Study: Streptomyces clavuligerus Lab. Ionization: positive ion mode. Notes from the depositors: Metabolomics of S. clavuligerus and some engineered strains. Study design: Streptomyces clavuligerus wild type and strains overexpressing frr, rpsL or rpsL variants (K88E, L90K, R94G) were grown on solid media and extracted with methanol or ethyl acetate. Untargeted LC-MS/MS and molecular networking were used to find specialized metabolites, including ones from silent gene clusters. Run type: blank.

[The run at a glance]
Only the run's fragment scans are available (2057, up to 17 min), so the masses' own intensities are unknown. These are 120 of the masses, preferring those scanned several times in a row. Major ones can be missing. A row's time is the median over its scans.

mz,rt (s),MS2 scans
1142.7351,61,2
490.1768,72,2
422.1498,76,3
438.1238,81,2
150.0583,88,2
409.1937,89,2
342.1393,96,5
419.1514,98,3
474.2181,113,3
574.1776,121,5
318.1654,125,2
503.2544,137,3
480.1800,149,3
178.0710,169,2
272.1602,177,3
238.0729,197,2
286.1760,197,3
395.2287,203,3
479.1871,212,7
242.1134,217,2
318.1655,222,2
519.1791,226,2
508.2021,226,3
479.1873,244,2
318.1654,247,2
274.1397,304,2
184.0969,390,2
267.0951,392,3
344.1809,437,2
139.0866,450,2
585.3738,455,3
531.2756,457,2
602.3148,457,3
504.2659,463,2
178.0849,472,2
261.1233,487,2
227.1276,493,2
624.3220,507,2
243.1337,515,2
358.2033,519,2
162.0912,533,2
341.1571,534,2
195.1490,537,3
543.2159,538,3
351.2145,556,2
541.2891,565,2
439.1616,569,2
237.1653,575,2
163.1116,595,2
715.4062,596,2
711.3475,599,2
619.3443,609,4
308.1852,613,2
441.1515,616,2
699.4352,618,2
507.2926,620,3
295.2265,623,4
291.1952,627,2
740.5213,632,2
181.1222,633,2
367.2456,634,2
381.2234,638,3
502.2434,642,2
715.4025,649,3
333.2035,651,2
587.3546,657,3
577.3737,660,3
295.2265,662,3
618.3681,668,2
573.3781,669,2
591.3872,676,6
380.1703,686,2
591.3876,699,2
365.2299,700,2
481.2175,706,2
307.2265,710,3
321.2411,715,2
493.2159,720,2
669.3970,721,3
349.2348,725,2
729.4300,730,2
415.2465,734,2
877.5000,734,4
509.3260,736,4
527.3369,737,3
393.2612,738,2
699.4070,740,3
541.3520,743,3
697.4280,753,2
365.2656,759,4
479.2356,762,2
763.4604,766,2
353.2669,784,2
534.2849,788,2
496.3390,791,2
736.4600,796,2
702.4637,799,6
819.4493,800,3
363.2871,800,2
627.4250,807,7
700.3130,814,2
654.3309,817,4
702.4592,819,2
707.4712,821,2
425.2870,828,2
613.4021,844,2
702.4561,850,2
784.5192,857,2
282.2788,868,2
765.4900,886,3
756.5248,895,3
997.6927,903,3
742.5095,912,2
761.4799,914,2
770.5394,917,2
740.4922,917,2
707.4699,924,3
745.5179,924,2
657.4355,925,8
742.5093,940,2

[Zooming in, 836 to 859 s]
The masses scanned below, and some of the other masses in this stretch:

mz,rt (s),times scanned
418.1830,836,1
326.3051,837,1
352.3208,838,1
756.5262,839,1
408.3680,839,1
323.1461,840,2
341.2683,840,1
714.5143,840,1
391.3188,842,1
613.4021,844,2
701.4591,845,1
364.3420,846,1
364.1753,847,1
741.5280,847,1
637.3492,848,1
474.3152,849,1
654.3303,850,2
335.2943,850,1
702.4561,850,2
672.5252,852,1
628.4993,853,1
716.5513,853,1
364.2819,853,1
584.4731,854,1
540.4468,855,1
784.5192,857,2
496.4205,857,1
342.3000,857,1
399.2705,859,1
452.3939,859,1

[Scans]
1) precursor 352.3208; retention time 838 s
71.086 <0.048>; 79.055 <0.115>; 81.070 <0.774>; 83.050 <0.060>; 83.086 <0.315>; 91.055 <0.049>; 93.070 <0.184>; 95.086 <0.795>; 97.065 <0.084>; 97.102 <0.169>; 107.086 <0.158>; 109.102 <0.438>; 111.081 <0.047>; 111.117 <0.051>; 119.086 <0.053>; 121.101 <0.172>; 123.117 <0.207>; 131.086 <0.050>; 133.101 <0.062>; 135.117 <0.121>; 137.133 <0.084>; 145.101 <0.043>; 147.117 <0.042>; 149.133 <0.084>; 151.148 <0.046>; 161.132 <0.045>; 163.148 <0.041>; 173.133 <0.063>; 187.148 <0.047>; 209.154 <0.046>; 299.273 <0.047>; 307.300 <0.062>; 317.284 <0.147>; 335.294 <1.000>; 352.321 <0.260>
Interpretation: Tentatively the lipid FA 22:3 (C22H38O2, [M+NH4]+). (p = 0.55).
Peak formulas, by exact mass: 71.086: C5H11+; 79.055: C6H7+; 81.070: C6H9+; 83.050: C5H7O+; 83.086: C6H11+; 91.055: C7H7+; 93.070: C7H9+; 95.086: C7H11+; 97.065: C6H9O+; 97.102: C7H13+; 107.086: C8H11+; 109.102: C8H13+; 111.081: C7H11O+; 111.117: C8H15+; 119.086: C9H11+; 121.101: C9H13+; 123.117: C9H15+; 131.086: C10H11+; 133.101: C10H13+; 135.117: C10H15+; 137.133: C10H17+; 145.101: C11H13+; 147.117: C11H15+; 149.133: C11H17+; 151.148: C11H19+; 161.132: C12H17+; 163.148: C12H19+; 173.133: C13H17+; 187.148: C14H19+; 209.154: C13H21O2+; 299.273: C22H35+ loss of 2 H2O + NH3; 307.300: C21H39O+ loss of CH3NO; 317.284: C22H37O+ loss of H2O + NH3; 335.294: C22H39O2+ loss of NH3; 352.321: C22H42NO2+ (precursor)

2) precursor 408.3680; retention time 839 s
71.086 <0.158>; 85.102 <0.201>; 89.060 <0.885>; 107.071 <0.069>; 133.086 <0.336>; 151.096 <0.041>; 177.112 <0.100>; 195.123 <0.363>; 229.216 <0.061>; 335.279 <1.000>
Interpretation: [M+NH4]+ of C22H46O5; a weak lead is 2-[2-[2-(2-tetradecoxyethoxy)ethoxy]ethoxy]ethanol, CCCCCCCCCCCCCCOCCOCCOCCOCCO or something close to it. (p = 0.60). Likely class: Organooxygen compounds.
Peak formulas, by exact mass: 71.086: C5H11+; 85.102: C6H13+; 107.071: C4H11O3+; 151.096: C6H15O4+; 195.123: C8H19O5+; 335.279: C18H39O5+ loss of C4H11N

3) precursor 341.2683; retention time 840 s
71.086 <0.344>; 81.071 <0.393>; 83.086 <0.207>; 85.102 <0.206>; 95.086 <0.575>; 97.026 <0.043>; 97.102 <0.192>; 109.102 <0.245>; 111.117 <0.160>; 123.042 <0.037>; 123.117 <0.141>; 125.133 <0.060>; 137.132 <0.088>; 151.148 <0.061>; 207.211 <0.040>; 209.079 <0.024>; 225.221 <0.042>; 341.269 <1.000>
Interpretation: Ion formula C20H37O4+; adduct and structure open. (p = 0.99).
Peak formulas, by exact mass: 71.086: C5H11+; 81.071: C6H9+; 83.086: C6H11+; 85.102: C6H13+; 95.086: C7H11+; 97.102: C7H13+; 109.102: C8H13+; 111.117: C8H15+; 123.117: C9H15+; 125.133: C9H17+; 137.132: C10H17+; 151.148: C11H19+; 207.211: C15H27+; 225.221: C15H29O+; 341.269: C20H37O4+ (precursor)

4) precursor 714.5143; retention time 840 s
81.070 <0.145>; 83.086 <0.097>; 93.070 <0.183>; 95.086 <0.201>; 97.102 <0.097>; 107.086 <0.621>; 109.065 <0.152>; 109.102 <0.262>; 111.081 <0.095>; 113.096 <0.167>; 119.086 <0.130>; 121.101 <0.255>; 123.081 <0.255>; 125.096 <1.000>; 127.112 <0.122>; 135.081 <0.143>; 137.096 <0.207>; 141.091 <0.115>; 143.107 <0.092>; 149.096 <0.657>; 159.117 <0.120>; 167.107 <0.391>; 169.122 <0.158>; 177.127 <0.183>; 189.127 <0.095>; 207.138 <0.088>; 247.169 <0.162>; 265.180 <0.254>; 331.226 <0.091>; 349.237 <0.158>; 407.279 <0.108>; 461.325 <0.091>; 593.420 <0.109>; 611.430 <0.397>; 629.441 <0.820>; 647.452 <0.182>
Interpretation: Likely formula C39H68O10 ([M+NH4]+, ion C39H72NO10+). (p = 0.99).
Peak formulas, by exact mass: 81.070: C6H9+; 83.086: C6H11+; 93.070: C7H9+; 95.086: C7H11+; 97.102: C7H13+; 107.086: C8H11+; 109.065: C7H9O+; 109.102: C8H13+; 111.081: C7H11O+; 113.096: C7H13O+; 119.086: C9H11+; 121.101: C9H13+; 123.081: C8H11O+; 125.096: C8H13O+; 127.112: C8H15O+; 135.081: C9H11O+; 137.096: C9H13O+; 141.091: C8H13O2+; 143.107: C8H15O2+; 149.096: C10H13O+; 159.117: C12H15+; 167.107: C10H15O2+; 169.122: C10H17O2+; 177.127: C12H17O+; 189.127: C13H17O+; 207.138: C13H19O2+; 247.169: C16H23O2+; 265.180: C16H25O3+; 331.226: C21H31O3+; 349.237: C21H33O4+; 407.279: C24H39O5+; 611.430: C38H59O6+; 629.441: C38H61O7+; 647.452: C38H63O8+

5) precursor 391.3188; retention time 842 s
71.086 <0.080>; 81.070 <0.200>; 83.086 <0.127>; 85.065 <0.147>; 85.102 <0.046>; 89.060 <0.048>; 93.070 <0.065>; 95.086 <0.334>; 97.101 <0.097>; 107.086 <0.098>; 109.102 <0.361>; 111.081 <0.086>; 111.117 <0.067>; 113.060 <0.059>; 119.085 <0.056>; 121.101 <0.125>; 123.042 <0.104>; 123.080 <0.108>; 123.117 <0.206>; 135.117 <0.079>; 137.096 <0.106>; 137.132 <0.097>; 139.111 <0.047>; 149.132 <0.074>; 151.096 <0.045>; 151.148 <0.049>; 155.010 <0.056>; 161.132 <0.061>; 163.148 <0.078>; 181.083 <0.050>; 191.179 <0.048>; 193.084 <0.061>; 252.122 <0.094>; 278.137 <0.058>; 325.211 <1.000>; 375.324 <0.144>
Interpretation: Small ions: 163.148 C12H19+, 149.132 C11H17+, 135.117 C10H15+, 123.117 C9H15+, 121.101 C9H13+, 119.085 C9H11+, 113.060 C6H9O2+, 111.117 C8H15+, 111.081 C7H11O+, 109.102 C8H13+, 107.086 C8H11+, 97.101 C7H13+, 95.086 C7H11+, 93.070 C7H9+, 85.065 C5H9O+, 83.086 C6H11+, 81.070 C6H9+, 71.086 C5H11+. No confident formula. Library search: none.

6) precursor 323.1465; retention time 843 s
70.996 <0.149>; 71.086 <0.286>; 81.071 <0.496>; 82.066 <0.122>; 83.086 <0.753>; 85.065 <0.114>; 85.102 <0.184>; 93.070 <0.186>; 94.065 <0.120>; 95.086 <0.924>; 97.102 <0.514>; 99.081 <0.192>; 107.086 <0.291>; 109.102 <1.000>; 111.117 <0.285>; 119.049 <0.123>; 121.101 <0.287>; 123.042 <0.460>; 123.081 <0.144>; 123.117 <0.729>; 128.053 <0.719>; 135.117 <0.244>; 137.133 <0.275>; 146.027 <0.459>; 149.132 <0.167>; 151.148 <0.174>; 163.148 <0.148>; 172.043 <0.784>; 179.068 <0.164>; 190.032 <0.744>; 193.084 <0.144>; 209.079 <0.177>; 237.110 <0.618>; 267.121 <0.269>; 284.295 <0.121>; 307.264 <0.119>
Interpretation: Tentative composition C15H24NaO6+. (p = 0.63).
Peak formulas, by exact mass: 71.086: C5H11+; 81.071: C6H9+; 83.086: C6H11+; 85.065: C5H9O+; 85.102: C6H13+; 93.070: C7H9+; 95.086: C7H11+; 97.102: C7H13+; 99.081: C6H11O+; 107.086: C8H11+; 109.102: C8H13+; 111.117: C8H15+; 119.049: C8H7O+; 121.101: C9H13+; 123.042: C5H8NaO2+; 123.081: C8H11O+; 123.117: C9H15+; 135.117: C10H15+; 137.133: C10H17+; 149.132: C11H17+; 151.148: C11H19+; 163.148: C12H19+; 179.068: C8H12NaO3+; 193.084: C9H14NaO3+; 209.079: C9H14NaO4+; 237.110: C11H18NaO4+ loss of C4H6O2; 267.121: C12H20NaO5+ loss of C3H4O

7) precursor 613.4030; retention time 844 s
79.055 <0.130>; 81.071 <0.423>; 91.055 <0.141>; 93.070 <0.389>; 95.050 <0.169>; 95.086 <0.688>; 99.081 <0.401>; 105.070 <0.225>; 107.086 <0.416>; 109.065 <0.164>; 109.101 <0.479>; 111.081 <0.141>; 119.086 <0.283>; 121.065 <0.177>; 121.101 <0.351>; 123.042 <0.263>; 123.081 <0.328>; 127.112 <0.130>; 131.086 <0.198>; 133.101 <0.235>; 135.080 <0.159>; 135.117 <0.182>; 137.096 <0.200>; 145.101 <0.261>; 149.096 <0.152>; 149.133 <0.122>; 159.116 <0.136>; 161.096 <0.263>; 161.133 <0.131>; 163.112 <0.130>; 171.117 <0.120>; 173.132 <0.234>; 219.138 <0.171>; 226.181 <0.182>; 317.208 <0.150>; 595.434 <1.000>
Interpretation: Small ions: 173.132 C13H17+, 171.117 C13H15+, 163.112 C11H15O+, 161.133 C12H17+, 149.133 C11H17+, 149.096 C10H13O+, 145.101 C11H13+, 137.096 C9H13O+, 135.117 C10H15+, 135.080 C9H11O+, 133.101 C10H13+, 131.086 C10H11+, 127.112 C8H15O+, 123.081 C8H11O+, 121.101 C9H13+, 121.065 C8H9O+, 119.086 C9H11+, 111.081 C7H11O+, 109.101 C8H13+, 109.065 C7H9O+, 107.086 C8H11+, 105.070 C8H9+, 99.081 C6H11O+, 95.086 C7H11+, 95.050 C6H7O+, 93.070 C7H9+, 91.055 C7H7+, 81.071 C6H9+, 79.055 C6H7+. No confident formula. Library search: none.

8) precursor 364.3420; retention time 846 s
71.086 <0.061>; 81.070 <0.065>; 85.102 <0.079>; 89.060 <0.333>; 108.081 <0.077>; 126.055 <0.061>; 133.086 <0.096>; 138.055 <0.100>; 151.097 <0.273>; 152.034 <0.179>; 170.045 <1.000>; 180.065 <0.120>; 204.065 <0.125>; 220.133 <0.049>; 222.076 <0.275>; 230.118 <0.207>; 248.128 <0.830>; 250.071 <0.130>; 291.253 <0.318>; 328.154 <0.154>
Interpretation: Ion formula C20H46NO4+; adduct and structure open.

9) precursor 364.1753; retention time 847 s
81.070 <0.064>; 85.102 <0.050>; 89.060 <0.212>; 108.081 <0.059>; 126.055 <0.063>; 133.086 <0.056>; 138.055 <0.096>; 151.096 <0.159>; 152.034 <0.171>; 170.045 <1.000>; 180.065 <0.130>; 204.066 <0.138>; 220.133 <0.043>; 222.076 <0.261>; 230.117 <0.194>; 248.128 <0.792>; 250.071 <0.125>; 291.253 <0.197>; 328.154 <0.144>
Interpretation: Likely formula C19H25NO6 ([M+H]+, ion C19H26NO6+). (p = 0.95).
Peak formulas, by exact mass: 81.070: C6H9+; 85.102: C6H13+; 89.060: C4H9O2+; 108.081: C7H10N+; 126.055: C6H8NO2+; 133.086: C6H13O3+; 138.055: C7H8NO2+; 151.096: C6H15O4+; 152.034: C7H6NO3+; 170.045: C7H8NO4+; 180.065: C9H10NO3+; 204.066: C11H10NO3+; 220.133: C13H18NO2+; 222.076: C11H12NO4+; 230.117: C14H16NO2+; 248.128: C14H18NO3+; 250.071: C12H12NO5+; 328.154: C19H22NO4+ loss of 2 H2O

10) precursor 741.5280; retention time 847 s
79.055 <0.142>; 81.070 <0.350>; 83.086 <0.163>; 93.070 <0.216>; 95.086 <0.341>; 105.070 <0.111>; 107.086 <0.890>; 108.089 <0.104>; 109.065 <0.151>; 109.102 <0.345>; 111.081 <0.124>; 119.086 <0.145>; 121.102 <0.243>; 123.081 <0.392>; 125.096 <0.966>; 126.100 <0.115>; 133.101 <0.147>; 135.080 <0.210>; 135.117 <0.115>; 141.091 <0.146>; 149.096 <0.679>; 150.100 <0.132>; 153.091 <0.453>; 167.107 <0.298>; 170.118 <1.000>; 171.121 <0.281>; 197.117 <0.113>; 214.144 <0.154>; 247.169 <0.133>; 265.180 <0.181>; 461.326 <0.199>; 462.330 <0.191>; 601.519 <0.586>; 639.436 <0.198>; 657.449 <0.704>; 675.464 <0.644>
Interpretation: Tentative composition C40H73N2O10+. (p = 0.63).
Peak formulas, by exact mass: 79.055: C6H7+; 81.070: C6H9+; 83.086: C6H11+; 93.070: C7H9+; 95.086: C7H11+; 105.070: C8H9+; 107.086: C8H11+; 109.065: C7H9O+; 109.102: C8H13+; 111.081: C7H11O+; 119.086: C9H11+; 121.102: C9H13+; 123.081: C8H11O+; 125.096: C8H13O+; 133.101: C10H13+; 135.080: C9H11O+; 135.117: C10H15+; 141.091: C8H13O2+; 149.096: C10H13O+; 153.091: C9H13O2+; 167.107: C10H15O2+; 170.118: C9H16NO2+; 197.117: C11H17O3+; 214.144: C11H20NO3+; 247.169: C16H23O2+; 265.180: C16H25O3+; 461.326: C28H45O5+; 601.519: C39H69O4+; 639.436: C38H59N2O6+; 657.449: C38H61N2O7+

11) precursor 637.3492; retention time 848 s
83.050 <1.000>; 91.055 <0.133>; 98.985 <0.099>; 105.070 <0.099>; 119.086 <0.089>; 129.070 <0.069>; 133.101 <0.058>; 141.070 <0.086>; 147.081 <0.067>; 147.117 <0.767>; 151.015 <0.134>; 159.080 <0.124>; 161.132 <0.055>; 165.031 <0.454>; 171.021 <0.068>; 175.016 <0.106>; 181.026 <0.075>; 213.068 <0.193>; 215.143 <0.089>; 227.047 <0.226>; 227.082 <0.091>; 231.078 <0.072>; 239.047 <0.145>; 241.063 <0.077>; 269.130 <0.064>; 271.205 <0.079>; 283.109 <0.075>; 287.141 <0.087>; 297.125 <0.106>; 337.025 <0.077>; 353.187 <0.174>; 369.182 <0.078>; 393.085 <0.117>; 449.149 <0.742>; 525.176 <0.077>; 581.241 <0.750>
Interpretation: Small ions: 147.117 C11H15+, 141.070 C11H9+, 133.101 C10H13+, 129.070 C10H9+, 119.086 C9H11+, 105.070 C8H9+, 91.055 C7H7+, 83.050 C5H7O+. No confident formula. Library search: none.

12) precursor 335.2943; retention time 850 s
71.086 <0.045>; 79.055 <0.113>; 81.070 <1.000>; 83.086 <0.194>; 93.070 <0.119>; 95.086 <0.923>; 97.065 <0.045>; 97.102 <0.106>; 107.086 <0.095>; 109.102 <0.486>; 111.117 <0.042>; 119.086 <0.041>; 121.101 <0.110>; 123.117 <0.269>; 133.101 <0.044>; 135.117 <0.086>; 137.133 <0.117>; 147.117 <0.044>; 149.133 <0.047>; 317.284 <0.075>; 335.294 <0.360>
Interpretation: Ion formula C22H39O2+; adduct and structure open. (p = 1.00).
Peak formulas, by exact mass: 71.086: C5H11+; 79.055: C6H7+; 81.070: C6H9+; 83.086: C6H11+; 93.070: C7H9+; 95.086: C7H11+; 97.065: C6H9O+; 97.102: C7H13+; 107.086: C8H11+; 109.102: C8H13+; 111.117: C8H15+; 119.086: C9H11+; 121.101: C9H13+; 123.117: C9H15+; 133.101: C10H13+; 135.117: C10H15+; 137.133: C10H17+; 147.117: C11H15+; 149.133: C11H17+; 317.284: C22H37O+ loss of H2O; 335.294: C22H39O2+ (precursor)

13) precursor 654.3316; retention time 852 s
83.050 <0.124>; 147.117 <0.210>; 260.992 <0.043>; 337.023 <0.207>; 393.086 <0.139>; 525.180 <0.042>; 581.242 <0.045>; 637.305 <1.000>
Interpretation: [M+NH4]+ of C33H50O8P2; best candidate, uncertain: CC(C)(C)c1ccc(OP2(=O)OCC3(CO2)COP(=O)(Oc2ccc(C(C)(C)C)cc2C(C)(C)C)OC3)c(C(C)(C)C)c1. (p = 0.61).
Peak formulas, by exact mass: 83.050: C5H7O+; 147.117: C11H15+; 260.992: C5H11O8P2+; 337.023: C11H15O8P2+; 393.086: C15H23O8P2+; 525.180: C25H35O8P2+; 581.242: C29H43O8P2+ loss of C4H11N; 637.305: C33H51O8P2+ loss of NH3
Candidates for C33H50O8P2 [M+NH4]+, with the chance of each: 61% CC(C)(C)c1ccc(OP2(=O)OCC3(CO2)COP(=O)(Oc2ccc(C(C)(C)C)cc2C(C)(C)C)OC3)c(C(C)(C)C)c1; 39% none of these

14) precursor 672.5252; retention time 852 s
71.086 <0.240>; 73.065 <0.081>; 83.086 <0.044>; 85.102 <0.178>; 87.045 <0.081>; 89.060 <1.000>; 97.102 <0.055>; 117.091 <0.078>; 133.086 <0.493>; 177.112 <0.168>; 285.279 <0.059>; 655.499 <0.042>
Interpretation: Likely formula C34H70O11 ([M+NH4]+, ion C34H74NO11+). (p = 0.96). Likely class: Organooxygen compounds.
Peak formulas, by exact mass: 71.086: C5H11+; 73.065: C4H9O+; 83.086: C6H11+; 85.102: C6H13+; 87.045: C4H7O2+; 89.060: C4H9O2+; 97.102: C7H13+; 117.091: C6H13O2+; 133.086: C6H13O3+; 177.112: C8H17O4+; 285.279: C18H37O2+; 655.499: C34H71O11+ loss of NH3
Candidates for C34H70O11 [M+NH4]+, with the chance of each: 50% CCCCCCCCCCCCCCOCCOCCOCCOCCOCCOCCOCCOCCOCCOCCO; 50% none of these

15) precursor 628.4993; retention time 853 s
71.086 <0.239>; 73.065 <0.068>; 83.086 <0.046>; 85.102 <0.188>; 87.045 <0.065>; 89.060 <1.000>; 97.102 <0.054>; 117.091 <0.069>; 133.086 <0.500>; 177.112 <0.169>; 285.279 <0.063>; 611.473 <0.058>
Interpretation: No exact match. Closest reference: Polidocanol, CCCCCCCCCCCCOCCOCCOCCOCCOCCOCCOCCOCCOCCO ([M+NH4]+ 600.4681), shifted by +28.0313 (+C2H4). (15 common, 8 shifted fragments) Likely C32H66O10, observed as [M+NH4]+. Most simply C2H4 more (chain two carbons longer, or two methyls), position undetermined.
Peak formulas, by exact mass: 71.086: C5H11+; 73.065: C4H9O+; 83.086: C6H11+; 85.102: C6H13+; 87.045: C4H7O2+; 89.060: C4H9O2+; 97.102: C7H13+; 117.091: C6H13O2+; 133.086: C6H13O3+; 177.112: C8H17O4+; 285.279: C18H37O2+; 611.473: C32H67O10+ loss of NH3

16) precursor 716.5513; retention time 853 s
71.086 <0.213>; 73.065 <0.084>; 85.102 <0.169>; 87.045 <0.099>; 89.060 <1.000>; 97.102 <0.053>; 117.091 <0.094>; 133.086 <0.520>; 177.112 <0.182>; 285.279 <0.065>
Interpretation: [M+NH4]+ of C36H74O12; a weak lead is CCCCCCCCCCCCCCOCCOCCOCCOCCOCCOCCOCCOCCOCCOCCOCCO or something close to it. (p = 0.55). Likely class: Organooxygen compounds.
Peak formulas, by exact mass: 71.086: C5H11+; 73.065: C4H9O+; 85.102: C6H13+; 87.045: C4H7O2+; 89.060: C4H9O2+; 97.102: C7H13+; 117.091: C6H13O2+; 133.086: C6H13O3+; 177.112: C8H17O4+; 285.279: C18H37O2+

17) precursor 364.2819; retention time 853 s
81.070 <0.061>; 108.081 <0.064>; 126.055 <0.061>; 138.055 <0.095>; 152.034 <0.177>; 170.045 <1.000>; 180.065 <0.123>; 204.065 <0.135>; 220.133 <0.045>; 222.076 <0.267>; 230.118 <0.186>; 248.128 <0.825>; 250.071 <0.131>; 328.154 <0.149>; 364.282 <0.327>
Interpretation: Ion formula C20H39NNaO3+; adduct and structure open. This ion alone may not settle the call. Some main peaks are unassigned, so the spectrum may be mixed.

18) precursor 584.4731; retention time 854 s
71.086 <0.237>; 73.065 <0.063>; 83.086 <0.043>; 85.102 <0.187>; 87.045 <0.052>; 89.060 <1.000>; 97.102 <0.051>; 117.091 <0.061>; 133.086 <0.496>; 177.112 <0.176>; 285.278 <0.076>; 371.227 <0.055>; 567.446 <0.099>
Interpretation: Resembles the [M+NH4]+ spectrum of Polidocanol (CCCCCCCCCCCCOCCOCCOCCOCCOCCOCCOCCOCCOCCO, m/z 600.4681); the precursor differs by -O. 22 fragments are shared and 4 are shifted. So [M+NH4]+ of C30H62O9. Reads as one oxygen fewer (a deoxy form). The link is tentative.
Peak formulas, by exact mass: 71.086: C5H11+; 73.065: C4H9O+; 83.086: C6H11+; 85.102: C6H13+; 87.045: C4H7O2+; 89.060: C4H9O2+; 97.102: C7H13+; 117.091: C6H13O2+; 133.086: C6H13O3+; 177.112: C8H17O4+; 285.278: C18H37O2+; 371.227: C16H35O9+; 567.446: C30H63O9+ loss of NH3

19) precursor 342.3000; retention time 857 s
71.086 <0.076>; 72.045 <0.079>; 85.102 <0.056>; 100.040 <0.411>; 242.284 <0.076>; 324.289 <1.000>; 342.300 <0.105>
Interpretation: [M+H]+ of C20H39NO3; probably 4-(hexadecylamino)-4-oxobutanoic acid, CCCCCCCCCCCCCCCCNC(=O)CCC(=O)O or a near isomer. (p = 0.72). Likely class: Fatty Acyls.
Peak formulas, by exact mass: 71.086: C5H11+; 72.045: C3H6NO+; 85.102: C6H13+; 100.040: C4H6NO2+; 242.284: C16H36N+; 324.289: C20H38NO2+ loss of H2O; 342.300: C20H40NO3+ (precursor)

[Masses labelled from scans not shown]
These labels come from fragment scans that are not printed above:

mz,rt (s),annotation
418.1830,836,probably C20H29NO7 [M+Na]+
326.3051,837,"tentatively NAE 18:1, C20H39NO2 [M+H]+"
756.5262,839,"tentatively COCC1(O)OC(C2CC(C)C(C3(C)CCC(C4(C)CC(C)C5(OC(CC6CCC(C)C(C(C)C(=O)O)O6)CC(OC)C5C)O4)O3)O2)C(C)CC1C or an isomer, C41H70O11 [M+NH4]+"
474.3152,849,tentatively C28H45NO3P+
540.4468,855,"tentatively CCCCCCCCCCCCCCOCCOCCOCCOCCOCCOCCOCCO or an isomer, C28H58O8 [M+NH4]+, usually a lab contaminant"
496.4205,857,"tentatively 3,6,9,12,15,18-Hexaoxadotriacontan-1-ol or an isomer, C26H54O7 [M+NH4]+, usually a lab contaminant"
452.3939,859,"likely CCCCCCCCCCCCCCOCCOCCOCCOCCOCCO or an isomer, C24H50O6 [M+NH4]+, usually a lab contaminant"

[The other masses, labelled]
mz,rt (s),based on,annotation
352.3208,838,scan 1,"tentatively FA 22:3, C22H38O2 [M+NH4]+"
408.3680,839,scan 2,"tentatively 2-[2-[2-(2-tetradecoxyethoxy)ethoxy]ethoxy]ethanol or an isomer, C22H46O5 [M+NH4]+, usually a lab contaminant"
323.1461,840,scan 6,tentatively C15H24NaO6+
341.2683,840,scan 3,C20H37O4+
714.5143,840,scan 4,probably C39H68O10 [M+NH4]+
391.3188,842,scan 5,unknown
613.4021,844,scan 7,unknown
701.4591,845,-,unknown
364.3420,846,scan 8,"probably C20H46NO4+, in a PEG-type series, so probably a contaminant"
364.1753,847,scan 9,probably C19H25NO6 [M+H]+
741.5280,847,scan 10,tentatively C40H73N2O10+
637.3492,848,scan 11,unknown
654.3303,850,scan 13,"tentatively CC(C)(C)c1ccc(OP2(=O)OCC3(CO2)COP(=O)(Oc2ccc(C(C)(C)C)cc2C(C)(C)C)OC3)c(C(C)(C)C)c1, C33H50O8P2 [M+NH4]+, usually a lab contaminant"
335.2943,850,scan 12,C22H39O2+
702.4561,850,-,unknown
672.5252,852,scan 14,"probably C34H70O11 [M+NH4]+, in a PEG-type series, so probably a contaminant"
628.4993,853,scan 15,"probably C32H66O10 [M+NH4]+, in a PEG-type series, so probably a contaminant"
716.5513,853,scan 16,"tentatively CCCCCCCCCCCCCCOCCOCCOCCOCCOCCOCCOCCOCCOCCOCCOCCO or an isomer, C36H74O12 [M+NH4]+, usually a lab contaminant"
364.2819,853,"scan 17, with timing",probably [M+Na]+ of the molecule that gives 342.3000 (likely 4-(hexadecylamino)-4-oxobutanoic acid or an isomer)
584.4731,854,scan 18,"probably C30H62O9 [M+NH4]+, in a PEG-type series, so probably a contaminant"
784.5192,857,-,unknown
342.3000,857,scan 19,"likely 4-(hexadecylamino)-4-oxobutanoic acid or an isomer, C20H39NO3 [M+H]+"
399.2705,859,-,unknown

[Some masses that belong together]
- At 857 s, 2 masses probably come from one molecule, likely 4-(hexadecylamino)-4-oxobutanoic acid or an isomer (C20H39NO3): 342.3000 [M+H]+ and 364.2819 [M+Na]+.